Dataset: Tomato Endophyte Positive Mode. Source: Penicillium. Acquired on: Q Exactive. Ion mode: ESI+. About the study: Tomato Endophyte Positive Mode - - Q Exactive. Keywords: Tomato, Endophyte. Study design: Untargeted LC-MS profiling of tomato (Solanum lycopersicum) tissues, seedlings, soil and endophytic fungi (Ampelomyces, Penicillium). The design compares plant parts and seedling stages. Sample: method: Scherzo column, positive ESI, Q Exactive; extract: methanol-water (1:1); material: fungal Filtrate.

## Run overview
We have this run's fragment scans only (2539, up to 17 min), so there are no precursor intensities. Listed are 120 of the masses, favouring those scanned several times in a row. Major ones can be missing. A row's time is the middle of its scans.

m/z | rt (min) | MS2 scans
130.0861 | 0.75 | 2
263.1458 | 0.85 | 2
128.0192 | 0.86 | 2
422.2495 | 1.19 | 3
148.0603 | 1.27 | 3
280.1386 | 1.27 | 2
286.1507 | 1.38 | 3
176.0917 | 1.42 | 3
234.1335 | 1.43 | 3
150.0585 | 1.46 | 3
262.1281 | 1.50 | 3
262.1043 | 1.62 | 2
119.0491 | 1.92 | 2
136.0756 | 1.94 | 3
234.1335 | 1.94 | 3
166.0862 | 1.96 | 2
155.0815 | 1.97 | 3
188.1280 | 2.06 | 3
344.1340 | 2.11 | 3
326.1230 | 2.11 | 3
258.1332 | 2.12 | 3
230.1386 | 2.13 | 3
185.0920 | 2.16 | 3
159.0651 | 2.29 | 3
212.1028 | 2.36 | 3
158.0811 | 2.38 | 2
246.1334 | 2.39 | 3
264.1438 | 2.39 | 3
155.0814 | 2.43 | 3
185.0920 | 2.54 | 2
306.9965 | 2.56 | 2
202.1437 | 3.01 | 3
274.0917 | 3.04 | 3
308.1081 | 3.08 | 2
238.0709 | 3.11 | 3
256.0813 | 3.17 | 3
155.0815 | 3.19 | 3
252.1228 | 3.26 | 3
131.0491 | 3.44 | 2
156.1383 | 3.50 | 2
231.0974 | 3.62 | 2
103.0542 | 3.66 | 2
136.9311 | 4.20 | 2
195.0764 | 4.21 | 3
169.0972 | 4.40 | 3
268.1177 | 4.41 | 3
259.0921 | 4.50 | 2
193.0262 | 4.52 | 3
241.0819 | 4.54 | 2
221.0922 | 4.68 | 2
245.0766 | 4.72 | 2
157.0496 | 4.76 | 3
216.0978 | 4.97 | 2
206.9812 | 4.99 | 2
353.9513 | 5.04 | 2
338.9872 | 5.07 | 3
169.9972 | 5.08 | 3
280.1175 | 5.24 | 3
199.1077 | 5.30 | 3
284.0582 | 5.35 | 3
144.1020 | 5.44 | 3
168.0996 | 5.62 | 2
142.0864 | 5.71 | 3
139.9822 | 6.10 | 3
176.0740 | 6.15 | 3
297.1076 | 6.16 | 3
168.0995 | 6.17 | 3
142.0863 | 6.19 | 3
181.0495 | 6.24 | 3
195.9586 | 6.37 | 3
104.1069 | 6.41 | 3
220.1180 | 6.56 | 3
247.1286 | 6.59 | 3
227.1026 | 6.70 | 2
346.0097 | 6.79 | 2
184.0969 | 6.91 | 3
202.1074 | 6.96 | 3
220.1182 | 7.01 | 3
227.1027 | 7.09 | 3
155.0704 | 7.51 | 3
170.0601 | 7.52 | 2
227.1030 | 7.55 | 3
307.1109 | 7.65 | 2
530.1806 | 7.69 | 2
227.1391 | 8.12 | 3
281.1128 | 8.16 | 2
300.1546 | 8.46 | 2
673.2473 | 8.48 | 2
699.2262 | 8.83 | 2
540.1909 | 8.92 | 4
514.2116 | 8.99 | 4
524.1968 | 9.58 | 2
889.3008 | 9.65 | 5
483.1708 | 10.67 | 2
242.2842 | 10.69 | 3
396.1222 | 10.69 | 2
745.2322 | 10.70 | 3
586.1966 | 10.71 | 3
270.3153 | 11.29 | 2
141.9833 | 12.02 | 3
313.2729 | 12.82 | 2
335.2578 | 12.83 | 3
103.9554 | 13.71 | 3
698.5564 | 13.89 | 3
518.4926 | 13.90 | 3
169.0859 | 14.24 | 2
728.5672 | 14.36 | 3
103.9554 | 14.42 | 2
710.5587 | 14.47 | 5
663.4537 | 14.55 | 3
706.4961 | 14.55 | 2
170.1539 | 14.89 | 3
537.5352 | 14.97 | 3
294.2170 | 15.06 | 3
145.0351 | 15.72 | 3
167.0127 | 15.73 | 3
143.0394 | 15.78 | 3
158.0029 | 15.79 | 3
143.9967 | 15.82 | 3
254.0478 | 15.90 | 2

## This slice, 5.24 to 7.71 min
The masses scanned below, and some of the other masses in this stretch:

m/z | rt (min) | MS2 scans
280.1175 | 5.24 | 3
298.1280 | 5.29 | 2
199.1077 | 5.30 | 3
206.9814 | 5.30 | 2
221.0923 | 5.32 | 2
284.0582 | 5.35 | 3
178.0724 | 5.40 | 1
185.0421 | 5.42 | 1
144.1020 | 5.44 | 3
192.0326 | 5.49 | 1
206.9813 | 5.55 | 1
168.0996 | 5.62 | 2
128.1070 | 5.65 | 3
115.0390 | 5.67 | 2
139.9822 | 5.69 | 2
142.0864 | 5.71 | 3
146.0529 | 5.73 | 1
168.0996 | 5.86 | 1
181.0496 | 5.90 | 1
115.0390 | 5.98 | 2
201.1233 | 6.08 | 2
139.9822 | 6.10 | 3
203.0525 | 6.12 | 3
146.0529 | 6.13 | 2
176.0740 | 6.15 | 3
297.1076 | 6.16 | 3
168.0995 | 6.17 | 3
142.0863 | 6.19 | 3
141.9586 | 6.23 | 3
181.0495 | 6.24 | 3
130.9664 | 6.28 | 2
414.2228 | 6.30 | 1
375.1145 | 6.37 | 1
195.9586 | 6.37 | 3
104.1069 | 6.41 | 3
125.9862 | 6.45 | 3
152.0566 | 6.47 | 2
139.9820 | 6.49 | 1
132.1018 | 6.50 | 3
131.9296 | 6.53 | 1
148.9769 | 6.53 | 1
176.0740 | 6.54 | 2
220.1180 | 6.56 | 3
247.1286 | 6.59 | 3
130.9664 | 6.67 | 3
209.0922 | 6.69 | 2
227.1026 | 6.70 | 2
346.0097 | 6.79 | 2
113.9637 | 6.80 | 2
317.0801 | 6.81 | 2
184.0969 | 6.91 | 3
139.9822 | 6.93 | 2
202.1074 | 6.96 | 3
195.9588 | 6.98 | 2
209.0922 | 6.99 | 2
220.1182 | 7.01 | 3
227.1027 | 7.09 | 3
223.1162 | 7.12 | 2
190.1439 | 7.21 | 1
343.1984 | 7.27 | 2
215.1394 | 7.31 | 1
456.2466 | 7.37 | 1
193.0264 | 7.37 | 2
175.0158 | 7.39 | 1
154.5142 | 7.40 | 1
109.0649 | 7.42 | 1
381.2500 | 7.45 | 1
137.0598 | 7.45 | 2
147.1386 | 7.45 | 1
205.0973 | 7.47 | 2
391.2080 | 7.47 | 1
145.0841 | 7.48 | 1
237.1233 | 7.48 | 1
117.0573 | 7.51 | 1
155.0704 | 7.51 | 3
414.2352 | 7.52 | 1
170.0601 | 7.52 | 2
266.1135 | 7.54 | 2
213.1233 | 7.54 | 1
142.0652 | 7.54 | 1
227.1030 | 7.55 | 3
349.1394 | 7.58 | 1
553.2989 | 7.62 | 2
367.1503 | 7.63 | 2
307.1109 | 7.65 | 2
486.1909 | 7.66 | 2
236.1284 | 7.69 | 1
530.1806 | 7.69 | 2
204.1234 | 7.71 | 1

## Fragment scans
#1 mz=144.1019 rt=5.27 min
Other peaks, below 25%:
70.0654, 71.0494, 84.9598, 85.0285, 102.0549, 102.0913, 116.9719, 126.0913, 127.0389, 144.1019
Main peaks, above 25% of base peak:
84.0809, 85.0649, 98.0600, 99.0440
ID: Ion formula C7H14NO2+; adduct and structure open. Estimated probability 0.99.
Fragment ions:
  70.0654 C4H8N+
  71.0494 C4H7O+
  84.0809 C5H10N+
  85.0285 C4H5O2+
  85.0649 C5H9O+
  98.0600 C5H8NO+
  99.0440 C5H7O2+
  102.0549 C4H8NO2+
  102.0913 C5H12NO+
  126.0913 C7H12NO+
  144.1019 C7H14NO2+ (precursor)

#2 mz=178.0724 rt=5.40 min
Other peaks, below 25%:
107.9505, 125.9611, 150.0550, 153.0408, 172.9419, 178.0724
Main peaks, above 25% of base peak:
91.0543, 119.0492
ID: Ion formula C7H8N5O+; adduct and structure open. Possibly formed in the source.

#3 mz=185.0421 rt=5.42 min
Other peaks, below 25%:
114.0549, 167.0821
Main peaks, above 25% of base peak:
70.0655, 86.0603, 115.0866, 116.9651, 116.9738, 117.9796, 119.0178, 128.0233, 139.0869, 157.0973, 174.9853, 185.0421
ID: Not annotated.

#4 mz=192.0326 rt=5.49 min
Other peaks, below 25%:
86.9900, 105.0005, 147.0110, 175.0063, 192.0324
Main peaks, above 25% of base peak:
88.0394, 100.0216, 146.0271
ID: Likely formula C6H9NO4S ([M+H]+, ion C6H10NO4S+). Estimated probability 0.99. Class: Carboxylic acids and derivatives.
Possible structures for C6H9NO4S [M+H]+ (probability):
  2-methyl-1,3-thiazolidine-2,4-dicarboxylic acid, CC1(C(=O)O)NC(C(=O)O)CS1 (50%)
  2-(carboxymethyl)-1,3-thiazolidine-4-carboxylic acid, O=C(O)CC1NC(C(=O)O)CS1 (8%)
  2-methyl-1,3-thiazolidine-2,5-dicarboxylic acid, CC1(C(=O)O)NCC(C(=O)O)S1 (5%)
  thiomorpholine-3,5-dicarboxylic acid, O=C(O)C1CSCC(C(=O)O)N1 (4%)
  other (33%)
Fragment ions:
  86.9900 C3H3OS+
  88.0394 C3H6NO2+
  100.0216 C4H6NS+
  105.0005 C3H5O2S+
  146.0271 C5H8NO2S+
  192.0324 C6H10NO4S+ (precursor)

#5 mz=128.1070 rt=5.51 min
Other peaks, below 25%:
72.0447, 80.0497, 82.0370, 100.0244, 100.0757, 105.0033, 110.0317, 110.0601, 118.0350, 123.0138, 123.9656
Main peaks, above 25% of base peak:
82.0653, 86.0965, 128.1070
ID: Ion formula C7H14NO+; adduct and structure open. Estimated probability 0.99.
Fragment ions:
  72.0447 C3H6NO+
  80.0497 C5H6N+
  82.0653 C5H8N+
  86.0965 C5H12N+
  100.0757 C5H10NO+
  128.1070 C7H14NO+ (precursor)

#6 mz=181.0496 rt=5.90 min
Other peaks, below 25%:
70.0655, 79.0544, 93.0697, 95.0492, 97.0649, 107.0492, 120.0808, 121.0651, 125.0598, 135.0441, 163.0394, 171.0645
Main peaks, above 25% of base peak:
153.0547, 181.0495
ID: Precursor loses CO to 153.0547, CH2O2 to 135.0441, C2H2O3 to 107.0492, C3H2O3 to 95.0492. Low-mass fragments fit 153.0547 C8H9O3+, 125.0598 C7H9O2+, 121.0651 C8H9O+, 107.0492 C7H7O+, 95.0492 C6H7O+, 79.0544 C6H7+.

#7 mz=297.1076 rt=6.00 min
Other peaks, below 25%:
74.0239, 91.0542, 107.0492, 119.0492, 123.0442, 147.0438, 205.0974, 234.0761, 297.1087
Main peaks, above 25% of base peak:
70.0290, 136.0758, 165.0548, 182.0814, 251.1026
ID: [M+H]+ of C13H16N2O6; best candidate, uncertain: NC(CC(=O)NC(Cc1ccc(O)cc1)C(=O)O)C(=O)O. Estimated probability 0.61.
Possible structures for C13H16N2O6 [M+H]+ (probability):
  NC(CC(=O)NC(Cc1ccc(O)cc1)C(=O)O)C(=O)O (61%)
  Aspartyltyrosine, NC(CC(=O)O)C(=O)NC(Cc1ccc(O)cc1)C(=O)O (9%)
  other (30%)
Fragment ions:
  70.0290 C3H4NO+
  74.0239 C2H4NO2+
  91.0542 C7H7+
  119.0492 C8H7O+
  123.0442 C7H7O2+
  136.0758 C8H10NO+
  147.0438 C9H7O2+
  165.0548 C9H9O3+
  182.0814 C9H12NO3+
  205.0974 C11H13N2O2+
  234.0761 C12H12NO4+
  251.1026 C12H15N2O4+
  297.1087 C13H17N2O6+ (precursor)

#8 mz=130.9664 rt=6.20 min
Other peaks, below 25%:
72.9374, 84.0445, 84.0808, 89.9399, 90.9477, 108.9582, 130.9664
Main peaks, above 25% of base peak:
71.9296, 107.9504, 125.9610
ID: Likely inorganic or metal-containing ion. Estimated probability 0.80.

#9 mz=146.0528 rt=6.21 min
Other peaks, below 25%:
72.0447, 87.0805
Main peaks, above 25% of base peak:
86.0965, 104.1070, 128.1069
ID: Low-mass fragments fit 72.0447 C3H6NO+.

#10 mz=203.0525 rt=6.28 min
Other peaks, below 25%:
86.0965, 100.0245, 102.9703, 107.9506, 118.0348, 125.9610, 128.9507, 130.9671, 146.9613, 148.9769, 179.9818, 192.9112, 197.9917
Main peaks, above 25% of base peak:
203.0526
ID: Unassigned.

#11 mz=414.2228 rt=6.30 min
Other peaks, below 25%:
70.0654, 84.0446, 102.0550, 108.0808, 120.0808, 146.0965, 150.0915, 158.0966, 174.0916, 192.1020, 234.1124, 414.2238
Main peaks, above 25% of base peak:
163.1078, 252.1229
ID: Best ion formula, uncertain: C19H32N3O7+. Estimated probability 0.59.
Fragment ions:
  70.0654 C4H8N+
  84.0446 C4H6NO+
  102.0550 C4H8NO2+
  108.0808 C7H10N+
  120.0808 C8H10N+
  146.0965 C10H12N+
  150.0915 C9H12NO+
  158.0966 C11H12N+
  163.1078 C6H15N2O3+
  174.0916 C11H12NO+
  192.1020 C11H14NO2+
  234.1124 C13H16NO3+
  252.1229 C13H18NO4+
  414.2238 C19H32N3O7+ (precursor)

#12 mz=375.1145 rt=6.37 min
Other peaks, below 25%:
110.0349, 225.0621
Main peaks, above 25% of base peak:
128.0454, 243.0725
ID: [M+H]+ of C13H18N4O9; a weak lead is Nc1c(C(=O)NC(CC(=O)O)C(=O)O)ncn1C1OC(CO)C(O)C1O or something close to it. Estimated probability 0.52. Class: Purine nucleosides.
Possible structures for C13H18N4O9 [M+H]+ (probability):
  Nc1c(C(=O)NC(CC(=O)O)C(=O)O)ncn1C1OC(CO)C(O)C1O (49%)
  other (51%)
Fragment ions:
  110.0349 C4H4N3O+
  128.0454 C4H6N3O2+
  243.0725 C8H11N4O5+

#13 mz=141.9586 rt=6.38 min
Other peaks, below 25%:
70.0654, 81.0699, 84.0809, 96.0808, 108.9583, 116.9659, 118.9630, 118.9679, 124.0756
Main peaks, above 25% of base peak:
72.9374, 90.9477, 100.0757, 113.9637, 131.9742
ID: Likely inorganic or metal-containing ion. Estimated probability 0.80.

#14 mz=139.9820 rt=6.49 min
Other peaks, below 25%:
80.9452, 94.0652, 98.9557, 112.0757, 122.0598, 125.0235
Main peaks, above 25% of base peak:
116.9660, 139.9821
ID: Likely inorganic or metal-containing ion. Estimated probability 0.80.

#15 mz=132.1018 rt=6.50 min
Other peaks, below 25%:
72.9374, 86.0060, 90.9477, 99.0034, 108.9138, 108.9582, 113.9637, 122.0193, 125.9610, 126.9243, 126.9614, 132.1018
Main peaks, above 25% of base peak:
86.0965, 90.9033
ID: [M+H]+ of C6H13NO2; a weak lead is Leucine, CC(C)CC(N)C(=O)O or something close to it. Some main peaks are unassigned, so the spectrum may be mixed.

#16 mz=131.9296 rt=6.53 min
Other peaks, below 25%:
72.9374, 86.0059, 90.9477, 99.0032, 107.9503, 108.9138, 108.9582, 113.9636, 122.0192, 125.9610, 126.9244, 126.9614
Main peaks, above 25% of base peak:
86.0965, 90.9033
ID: Likely inorganic or metal-containing ion. Estimated probability 0.80.

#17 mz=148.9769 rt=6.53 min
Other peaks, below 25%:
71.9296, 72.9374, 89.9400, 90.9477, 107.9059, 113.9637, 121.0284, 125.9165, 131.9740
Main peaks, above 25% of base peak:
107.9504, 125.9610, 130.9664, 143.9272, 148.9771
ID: Likely inorganic or metal-containing ion. Estimated probability 0.80.

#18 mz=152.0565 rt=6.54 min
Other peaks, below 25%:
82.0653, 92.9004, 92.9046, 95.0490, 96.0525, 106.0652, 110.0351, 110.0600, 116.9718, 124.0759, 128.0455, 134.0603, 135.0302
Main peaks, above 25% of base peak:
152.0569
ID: Ion formula C5H6N5O+; adduct and structure open.

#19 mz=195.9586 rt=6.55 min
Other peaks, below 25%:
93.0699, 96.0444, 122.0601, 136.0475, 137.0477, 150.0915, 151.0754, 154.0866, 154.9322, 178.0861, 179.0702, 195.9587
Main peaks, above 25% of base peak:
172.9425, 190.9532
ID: Not annotated.

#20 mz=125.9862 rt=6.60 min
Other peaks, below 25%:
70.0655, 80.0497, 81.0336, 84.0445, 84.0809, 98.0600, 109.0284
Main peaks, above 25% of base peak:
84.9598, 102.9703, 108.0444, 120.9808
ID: Reads as calcium adduct ion (CaC3H4NO2+). Estimated probability 0.65.

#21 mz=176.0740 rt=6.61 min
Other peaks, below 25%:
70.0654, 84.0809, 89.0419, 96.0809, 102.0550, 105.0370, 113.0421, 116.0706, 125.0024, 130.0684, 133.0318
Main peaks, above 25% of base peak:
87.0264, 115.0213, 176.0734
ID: [M+H]+ of C7H13NO2S; best candidate, uncertain: 2,5,5-trimethylthiazolidine-4-carboxylic acid, CC1NC(C(=O)O)C(C)(C)S1. Estimated probability 0.66. Class: Carboxylic acids and derivatives.
Possible structures for C7H13NO2S [M+H]+ (probability):
  2,5,5-trimethylthiazolidine-4-carboxylic acid, CC1NC(C(=O)O)C(C)(C)S1 (66%)
  5,6-dimethylthiomorpholine-3-carboxylic acid, CC1NC(C(=O)O)CSC1C (4%)
  other (30%)
Fragment ions:
  70.0654 C4H8N+
  87.0264 C4H7S+
  89.0419 C4H9S+
  96.0809 C6H10N+
  102.0550 C4H8NO2+
  105.0370 C4H9OS+
  113.0421 C6H9S+
  115.0213 C5H7OS+
  116.0706 C5H10NO2+
  130.0684 C6H12NS+
  133.0318 C5H9O2S+
  176.0734 C7H14NO2S+ (precursor)

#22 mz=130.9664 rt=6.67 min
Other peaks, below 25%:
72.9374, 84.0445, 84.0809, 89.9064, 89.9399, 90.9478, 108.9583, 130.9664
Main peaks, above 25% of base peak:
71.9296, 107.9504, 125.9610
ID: Likely inorganic or metal-containing ion. Estimated probability 0.80.

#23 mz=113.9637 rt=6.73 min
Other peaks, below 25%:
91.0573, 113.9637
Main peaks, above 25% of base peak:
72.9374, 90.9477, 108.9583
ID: Reads as iron adduct ion (FeC2H4NO+). Estimated probability 0.97.

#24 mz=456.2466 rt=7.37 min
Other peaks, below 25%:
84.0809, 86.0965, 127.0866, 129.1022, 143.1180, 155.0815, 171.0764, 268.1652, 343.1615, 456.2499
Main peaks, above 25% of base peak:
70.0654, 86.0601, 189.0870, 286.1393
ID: Likely formula C20H33N5O7 ([M+H]+, ion C20H34N5O7+). Estimated probability 0.94. Class: Polypeptides.
Fragment ions:
  70.0654 C4H8N+
  84.0809 C5H10N+
  86.0601 C4H8NO+
  86.0965 C5H12N+
  127.0866 C6H11N2O+
  155.0815 C7H11N2O2+
  171.0764 C7H11N2O3+
  189.0870 C7H13N2O4+
  286.1393 C12H20N3O5+
  343.1615 C14H23N4O6+
  456.2499 C20H34N5O7+ (precursor)

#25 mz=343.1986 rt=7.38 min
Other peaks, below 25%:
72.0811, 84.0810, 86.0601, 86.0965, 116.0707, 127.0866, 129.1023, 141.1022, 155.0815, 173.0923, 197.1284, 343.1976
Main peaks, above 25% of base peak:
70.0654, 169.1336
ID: Likely formula C15H26N4O5 ([M+H]+, ion C15H27N4O5+). Estimated probability 0.91. Class: Polypeptides.
Fragment ions:
  70.0654 C4H8N+
  72.0811 C4H10N+
  84.0810 C5H10N+
  86.0601 C4H8NO+
  86.0965 C5H12N+
  116.0707 C5H10NO2+
  127.0866 C6H11N2O+
  129.1023 C6H13N2O+
  141.1022 C7H13N2O+
  155.0815 C7H11N2O2+
  169.1336 C9H17N2O+
  173.0923 C7H13N2O3+
  197.1284 C10H17N2O2+
  343.1976 C15H27N4O5+ (precursor)

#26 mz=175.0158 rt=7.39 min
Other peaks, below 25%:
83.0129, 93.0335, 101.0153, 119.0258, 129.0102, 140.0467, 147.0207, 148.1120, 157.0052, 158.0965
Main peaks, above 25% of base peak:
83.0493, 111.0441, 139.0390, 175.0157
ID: Best ion formula, uncertain: C8H8KO2+. This ion alone may not settle the call. Estimated probability 0.81.
Fragment ions:
  83.0129 C4H3O2+
  83.0493 C5H7O+
  93.0335 C6H5O+
  111.0441 C6H7O2+
  119.0258 C6H8K+
  129.0102 C7H6K+
  147.0207 C7H8KO+
  157.0052 C8H6KO+
  175.0157 C8H8KO2+ (precursor)

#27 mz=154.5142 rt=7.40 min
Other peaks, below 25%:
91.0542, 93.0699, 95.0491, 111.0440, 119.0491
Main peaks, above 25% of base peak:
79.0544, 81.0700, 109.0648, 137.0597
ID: No annotation.

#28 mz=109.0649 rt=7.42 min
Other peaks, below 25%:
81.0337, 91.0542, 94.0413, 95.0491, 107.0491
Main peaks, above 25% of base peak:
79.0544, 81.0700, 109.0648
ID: Ion formula C7H9O+; adduct and structure open. Estimated probability 1.00.
Fragment ions:
  79.0544 C6H7+
  81.0337 C5H5O+
  81.0700 C6H9+
  91.0542 C7H7+
  109.0648 C7H9O+ (precursor)

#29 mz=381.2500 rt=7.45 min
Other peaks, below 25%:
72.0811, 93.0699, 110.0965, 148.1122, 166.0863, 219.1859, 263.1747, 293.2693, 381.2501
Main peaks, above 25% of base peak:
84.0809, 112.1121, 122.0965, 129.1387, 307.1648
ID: Low-mass fragments fit 129.1387 C7H17N2+, 122.0965 C8H12N+, 112.1121 C7H14N+, 110.0965 C7H12N+, 84.0809 C5H10N+, 72.0811 C4H10N+. Formula candidates: C19H33N4O4+ 0.36.

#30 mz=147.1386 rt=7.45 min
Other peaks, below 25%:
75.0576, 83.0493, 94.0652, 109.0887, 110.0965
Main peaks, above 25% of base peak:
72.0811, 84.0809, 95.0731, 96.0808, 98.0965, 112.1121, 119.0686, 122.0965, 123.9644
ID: Low-mass fragments fit 72.0811 C4H10N+.

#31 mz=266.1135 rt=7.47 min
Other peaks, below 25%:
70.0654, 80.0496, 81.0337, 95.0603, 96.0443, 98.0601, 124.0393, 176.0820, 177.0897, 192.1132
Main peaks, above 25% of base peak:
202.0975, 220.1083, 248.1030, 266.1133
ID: Likely formula C12H15N3O4 ([M+H]+, ion C12H16N3O4+). Estimated probability 0.98. Class: Carboxylic acids and derivatives.
Fragment ions:
  70.0654 C4H8N+
  80.0496 C5H6N+
  81.0337 C5H5O+
  95.0603 C5H7N2+
  96.0443 C5H6NO+
  98.0601 C5H8NO+
  124.0393 C6H6NO2+
  176.0820 C9H10N3O+
  192.1132 C10H14N3O+
  202.0975 C11H12N3O+
  220.1083 C11H14N3O2+
  248.1030 C12H14N3O3+
  266.1133 C12H16N3O4+ (precursor)

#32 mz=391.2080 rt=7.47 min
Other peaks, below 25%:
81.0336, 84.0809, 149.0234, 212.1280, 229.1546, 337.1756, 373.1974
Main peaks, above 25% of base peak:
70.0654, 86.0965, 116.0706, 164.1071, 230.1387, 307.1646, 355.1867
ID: Likely formula C17H30N2O8 ([M+H]+, ion C17H31N2O8+). Estimated probability 0.96. Class: Carboxylic acids and derivatives.
Possible structures for C17H30N2O8 [M+H]+ (probability):
  CC(C)CC(NCC(=O)C(O)C(O)C(O)CO)C(=O)N1CCCC1C(=O)O (in silico) (15%)
  other (85%)
Fragment ions:
  70.0654 C4H8N+
  81.0336 C5H5O+
  84.0809 C5H10N+
  86.0965 C5H12N+
  116.0706 C5H10NO2+
  149.0234 C8H5O3+
  164.1071 C10H14NO+
  212.1280 C11H18NO3+
  229.1546 C11H21N2O3+
  230.1387 C11H20NO4+
  307.1646 C16H23N2O4+
  337.1756 C17H25N2O5+
  355.1867 C17H27N2O6+
  373.1974 C17H29N2O7+

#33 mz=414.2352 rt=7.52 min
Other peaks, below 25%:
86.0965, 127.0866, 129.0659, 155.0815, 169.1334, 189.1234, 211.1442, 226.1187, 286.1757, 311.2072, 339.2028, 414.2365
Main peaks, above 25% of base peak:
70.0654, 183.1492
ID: Likely formula C18H31N5O6 ([M+H]+, ion C18H32N5O6+). Estimated probability 0.95. Class: Polypeptides.
Fragment ions:
  70.0654 C4H8N+
  86.0965 C5H12N+
  127.0866 C6H11N2O+
  155.0815 C7H11N2O2+
  183.1492 C10H19N2O+
  211.1442 C11H19N2O2+
  226.1187 C10H16N3O3+
  286.1757 C13H24N3O4+
  311.2072 C15H27N4O3+
  339.2028 C16H27N4O4+
  414.2365 C18H32N5O6+ (precursor)

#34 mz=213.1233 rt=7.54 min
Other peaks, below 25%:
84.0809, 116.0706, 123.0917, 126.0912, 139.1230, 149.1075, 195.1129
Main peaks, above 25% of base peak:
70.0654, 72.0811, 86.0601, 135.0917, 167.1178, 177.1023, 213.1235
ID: Likely formula C10H16N2O3 ([M+H]+, ion C10H17N2O3+). Estimated probability 0.82. Class: Carboxylic acids and derivatives.
Possible structures for C10H16N2O3 [M+H]+ (probability):
  staphyloamide B, CC(C)C1NC(=O)C2(O)CCCN2C1=O (11%)
  CC(C)C1NC(=O)C2C(O)CCN2C1=O (6%)
  CC(C)C1N=C(O)C2CCC(O)N2C1=O (in silico) (5%)
  8,8-dihydroxy-1,7-diazatricyclo[7.3.0.03,7]dodecan-2-one, O=C1C2CCCN2C(O)(O)C2CCCN12 (3%)
  other (75%)
Fragment ions:
  70.0654 C4H8N+
  72.0811 C4H10N+
  84.0809 C5H10N+
  86.0601 C4H8NO+
  116.0706 C5H10NO2+
  123.0917 C7H11N2+
  126.0912 C7H12NO+
  135.0917 C8H11N2+
  139.1230 C8H15N2+
  149.1075 C9H13N2+
  167.1178 C9H15N2O+
  177.1023 C10H13N2O+
  195.1129 C10H15N2O2+
  213.1235 C10H17N2O3+ (precursor)

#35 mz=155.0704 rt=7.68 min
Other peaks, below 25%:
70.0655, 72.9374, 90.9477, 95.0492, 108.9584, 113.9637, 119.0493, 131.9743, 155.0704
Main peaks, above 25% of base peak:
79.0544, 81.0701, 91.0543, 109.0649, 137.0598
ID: Likely formula C8H10O3 ([M+H]+, ion C8H11O3+). Estimated probability 0.85.
Fragment ions:
  79.0544 C6H7+
  81.0701 C6H9+
  91.0543 C7H7+
  95.0492 C6H7O+
  109.0649 C7H9O+
  119.0493 C8H7O+
  137.0598 C8H9O2+
  155.0704 C8H11O3+ (precursor)

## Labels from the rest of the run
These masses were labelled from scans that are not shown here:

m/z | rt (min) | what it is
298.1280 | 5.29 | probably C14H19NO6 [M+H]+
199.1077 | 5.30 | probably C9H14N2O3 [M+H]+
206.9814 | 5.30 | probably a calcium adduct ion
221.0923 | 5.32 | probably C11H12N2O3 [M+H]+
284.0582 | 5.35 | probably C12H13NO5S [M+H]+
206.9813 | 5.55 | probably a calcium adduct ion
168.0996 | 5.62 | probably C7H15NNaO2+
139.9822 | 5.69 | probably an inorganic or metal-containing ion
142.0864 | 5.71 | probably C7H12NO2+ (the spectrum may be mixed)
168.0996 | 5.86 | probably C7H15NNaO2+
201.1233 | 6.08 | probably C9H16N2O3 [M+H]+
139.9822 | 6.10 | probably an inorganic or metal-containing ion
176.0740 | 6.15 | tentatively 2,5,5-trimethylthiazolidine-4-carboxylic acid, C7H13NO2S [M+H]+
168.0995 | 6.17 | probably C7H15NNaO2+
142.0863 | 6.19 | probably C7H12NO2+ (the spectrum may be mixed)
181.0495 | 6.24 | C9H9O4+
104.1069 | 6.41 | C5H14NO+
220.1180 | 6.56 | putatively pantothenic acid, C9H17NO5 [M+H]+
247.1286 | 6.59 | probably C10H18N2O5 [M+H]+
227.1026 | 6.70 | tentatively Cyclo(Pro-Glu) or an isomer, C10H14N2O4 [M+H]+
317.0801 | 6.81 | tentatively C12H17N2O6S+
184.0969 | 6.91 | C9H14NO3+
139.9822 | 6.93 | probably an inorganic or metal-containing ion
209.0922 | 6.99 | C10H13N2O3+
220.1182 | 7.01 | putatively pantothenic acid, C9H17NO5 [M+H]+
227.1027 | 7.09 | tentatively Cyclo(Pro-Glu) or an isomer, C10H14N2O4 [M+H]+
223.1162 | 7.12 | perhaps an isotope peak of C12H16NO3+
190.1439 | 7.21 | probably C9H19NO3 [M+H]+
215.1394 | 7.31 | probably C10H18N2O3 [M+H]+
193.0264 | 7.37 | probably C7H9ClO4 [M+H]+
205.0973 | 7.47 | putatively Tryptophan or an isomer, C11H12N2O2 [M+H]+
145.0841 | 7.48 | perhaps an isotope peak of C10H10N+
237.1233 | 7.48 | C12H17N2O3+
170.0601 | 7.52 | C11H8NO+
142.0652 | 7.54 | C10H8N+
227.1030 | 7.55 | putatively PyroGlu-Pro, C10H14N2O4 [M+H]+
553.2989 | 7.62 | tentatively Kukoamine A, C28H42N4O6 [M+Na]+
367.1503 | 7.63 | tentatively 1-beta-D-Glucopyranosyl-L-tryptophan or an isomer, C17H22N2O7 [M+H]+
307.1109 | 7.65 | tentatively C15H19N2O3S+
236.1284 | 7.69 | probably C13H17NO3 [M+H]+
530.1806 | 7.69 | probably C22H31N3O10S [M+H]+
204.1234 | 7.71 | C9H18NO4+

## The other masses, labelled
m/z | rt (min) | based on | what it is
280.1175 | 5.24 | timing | probably [M+H-H2O]+ of the molecule that gives 298.1280 (C14H19NO6)
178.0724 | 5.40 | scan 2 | probably C7H8N5O+
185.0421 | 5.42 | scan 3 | unassigned
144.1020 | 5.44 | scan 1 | C7H14NO2+
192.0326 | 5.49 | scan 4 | probably C6H9NO4S [M+H]+
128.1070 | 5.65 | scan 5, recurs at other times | C7H14NO+ (perhaps background, or a peak's tail)
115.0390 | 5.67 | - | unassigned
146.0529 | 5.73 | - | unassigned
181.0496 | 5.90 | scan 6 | unassigned
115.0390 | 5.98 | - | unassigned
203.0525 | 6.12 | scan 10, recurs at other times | unassigned (perhaps background, or a peak's tail)
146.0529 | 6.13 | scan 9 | unassigned
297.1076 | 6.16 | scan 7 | tentatively NC(CC(=O)NC(Cc1ccc(O)cc1)C(=O)O)C(=O)O, C13H16N2O6 [M+H]+
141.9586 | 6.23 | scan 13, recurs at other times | probably an inorganic or metal-containing ion (perhaps background, or a peak's tail)
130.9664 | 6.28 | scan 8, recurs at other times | probably an inorganic or metal-containing ion (perhaps background, or a peak's tail)
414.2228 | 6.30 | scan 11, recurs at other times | tentatively C19H32N3O7+ (perhaps background, or a peak's tail)
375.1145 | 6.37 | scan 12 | tentatively Nc1c(C(=O)NC(CC(=O)O)C(=O)O)ncn1C1OC(CO)C(O)C1O or an isomer, C13H18N4O9 [M+H]+
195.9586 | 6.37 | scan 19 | unassigned
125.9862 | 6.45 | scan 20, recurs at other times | probably a calcium adduct ion (perhaps background, or a peak's tail)
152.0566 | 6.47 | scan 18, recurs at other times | probably C5H6N5O+ (perhaps background, or a peak's tail)
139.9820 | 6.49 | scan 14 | probably an inorganic or metal-containing ion
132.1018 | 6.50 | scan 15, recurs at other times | tentatively Leucine or an isomer, C6H13NO2 [M+H]+ (the spectrum may be mixed) (perhaps background, or a peak's tail)
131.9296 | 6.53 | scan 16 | probably an inorganic or metal-containing ion
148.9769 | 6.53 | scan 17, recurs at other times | probably an inorganic or metal-containing ion (perhaps background, or a peak's tail)
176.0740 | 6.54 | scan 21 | tentatively 2,5,5-trimethylthiazolidine-4-carboxylic acid, C7H13NO2S [M+H]+
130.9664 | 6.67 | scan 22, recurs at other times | probably an inorganic or metal-containing ion (perhaps background, or a peak's tail)
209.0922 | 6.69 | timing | probably [M+H-H2O]+ of the molecule that gives 227.1026 (tentatively Cyclo(Pro-Glu) or an isomer)
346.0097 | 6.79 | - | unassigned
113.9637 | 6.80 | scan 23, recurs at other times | probably an iron adduct ion (perhaps background, or a peak's tail)
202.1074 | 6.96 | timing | probably [M+H-H2O]+ of the molecule that gives 220.1182 (putatively pantothenic acid)
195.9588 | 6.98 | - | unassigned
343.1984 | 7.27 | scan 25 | probably C15H26N4O5 [M+H]+
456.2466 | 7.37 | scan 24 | probably C20H33N5O7 [M+H]+
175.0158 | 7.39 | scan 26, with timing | tentatively C8H8KO2+, though it may just be [M+H-H2O]+ of the molecule that gives 193.0264 (C7H9ClO4)
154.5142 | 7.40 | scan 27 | unassigned
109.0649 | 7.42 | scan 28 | C7H9O+
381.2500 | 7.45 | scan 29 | unassigned
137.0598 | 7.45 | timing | probably [M+H-H2O]+ of the molecule that gives 155.0704 (C8H10O3)
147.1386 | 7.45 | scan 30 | unassigned
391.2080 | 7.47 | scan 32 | probably C17H30N2O8 [M+H]+
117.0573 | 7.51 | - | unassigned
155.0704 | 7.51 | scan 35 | probably C8H10O3 [M+H]+
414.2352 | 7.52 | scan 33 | probably C18H31N5O6 [M+H]+
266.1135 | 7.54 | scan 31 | probably C12H15N3O4 [M+H]+
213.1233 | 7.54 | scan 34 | probably C10H16N2O3 [M+H]+
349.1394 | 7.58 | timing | probably [M+H-H2O]+ of the molecule that gives 367.1503 (tentatively 1-beta-D-Glucopyranosyl-L-tryptophan or an isomer)
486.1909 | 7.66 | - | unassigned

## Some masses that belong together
- At 5.29 min, 2 masses probably come from one molecule, C14H19NO6: 298.1280 [M+H]+ and 280.1175 [M+H-H2O]+.
- At 6.70 min, 2 masses probably come from one molecule, tentatively Cyclo(Pro-Glu) or an isomer (C10H14N2O4): 227.1026 [M+H]+ and 209.0922 [M+H-H2O]+.
- At 7.01 min, 2 masses probably come from one molecule, putatively pantothenic acid (C9H17NO5): 220.1182 [M+H]+ and 202.1074 [M+H-H2O]+.
- At 7.51 min, 2 masses probably come from one molecule, C8H10O3: 155.0704 [M+H]+ and 137.0598 [M+H-H2O]+.
- At 7.63 min, 2 masses probably come from one molecule, tentatively 1-beta-D-Glucopyranosyl-L-tryptophan or an isomer (C17H22N2O7): 367.1503 [M+H]+ and 349.1394 [M+H-H2O]+.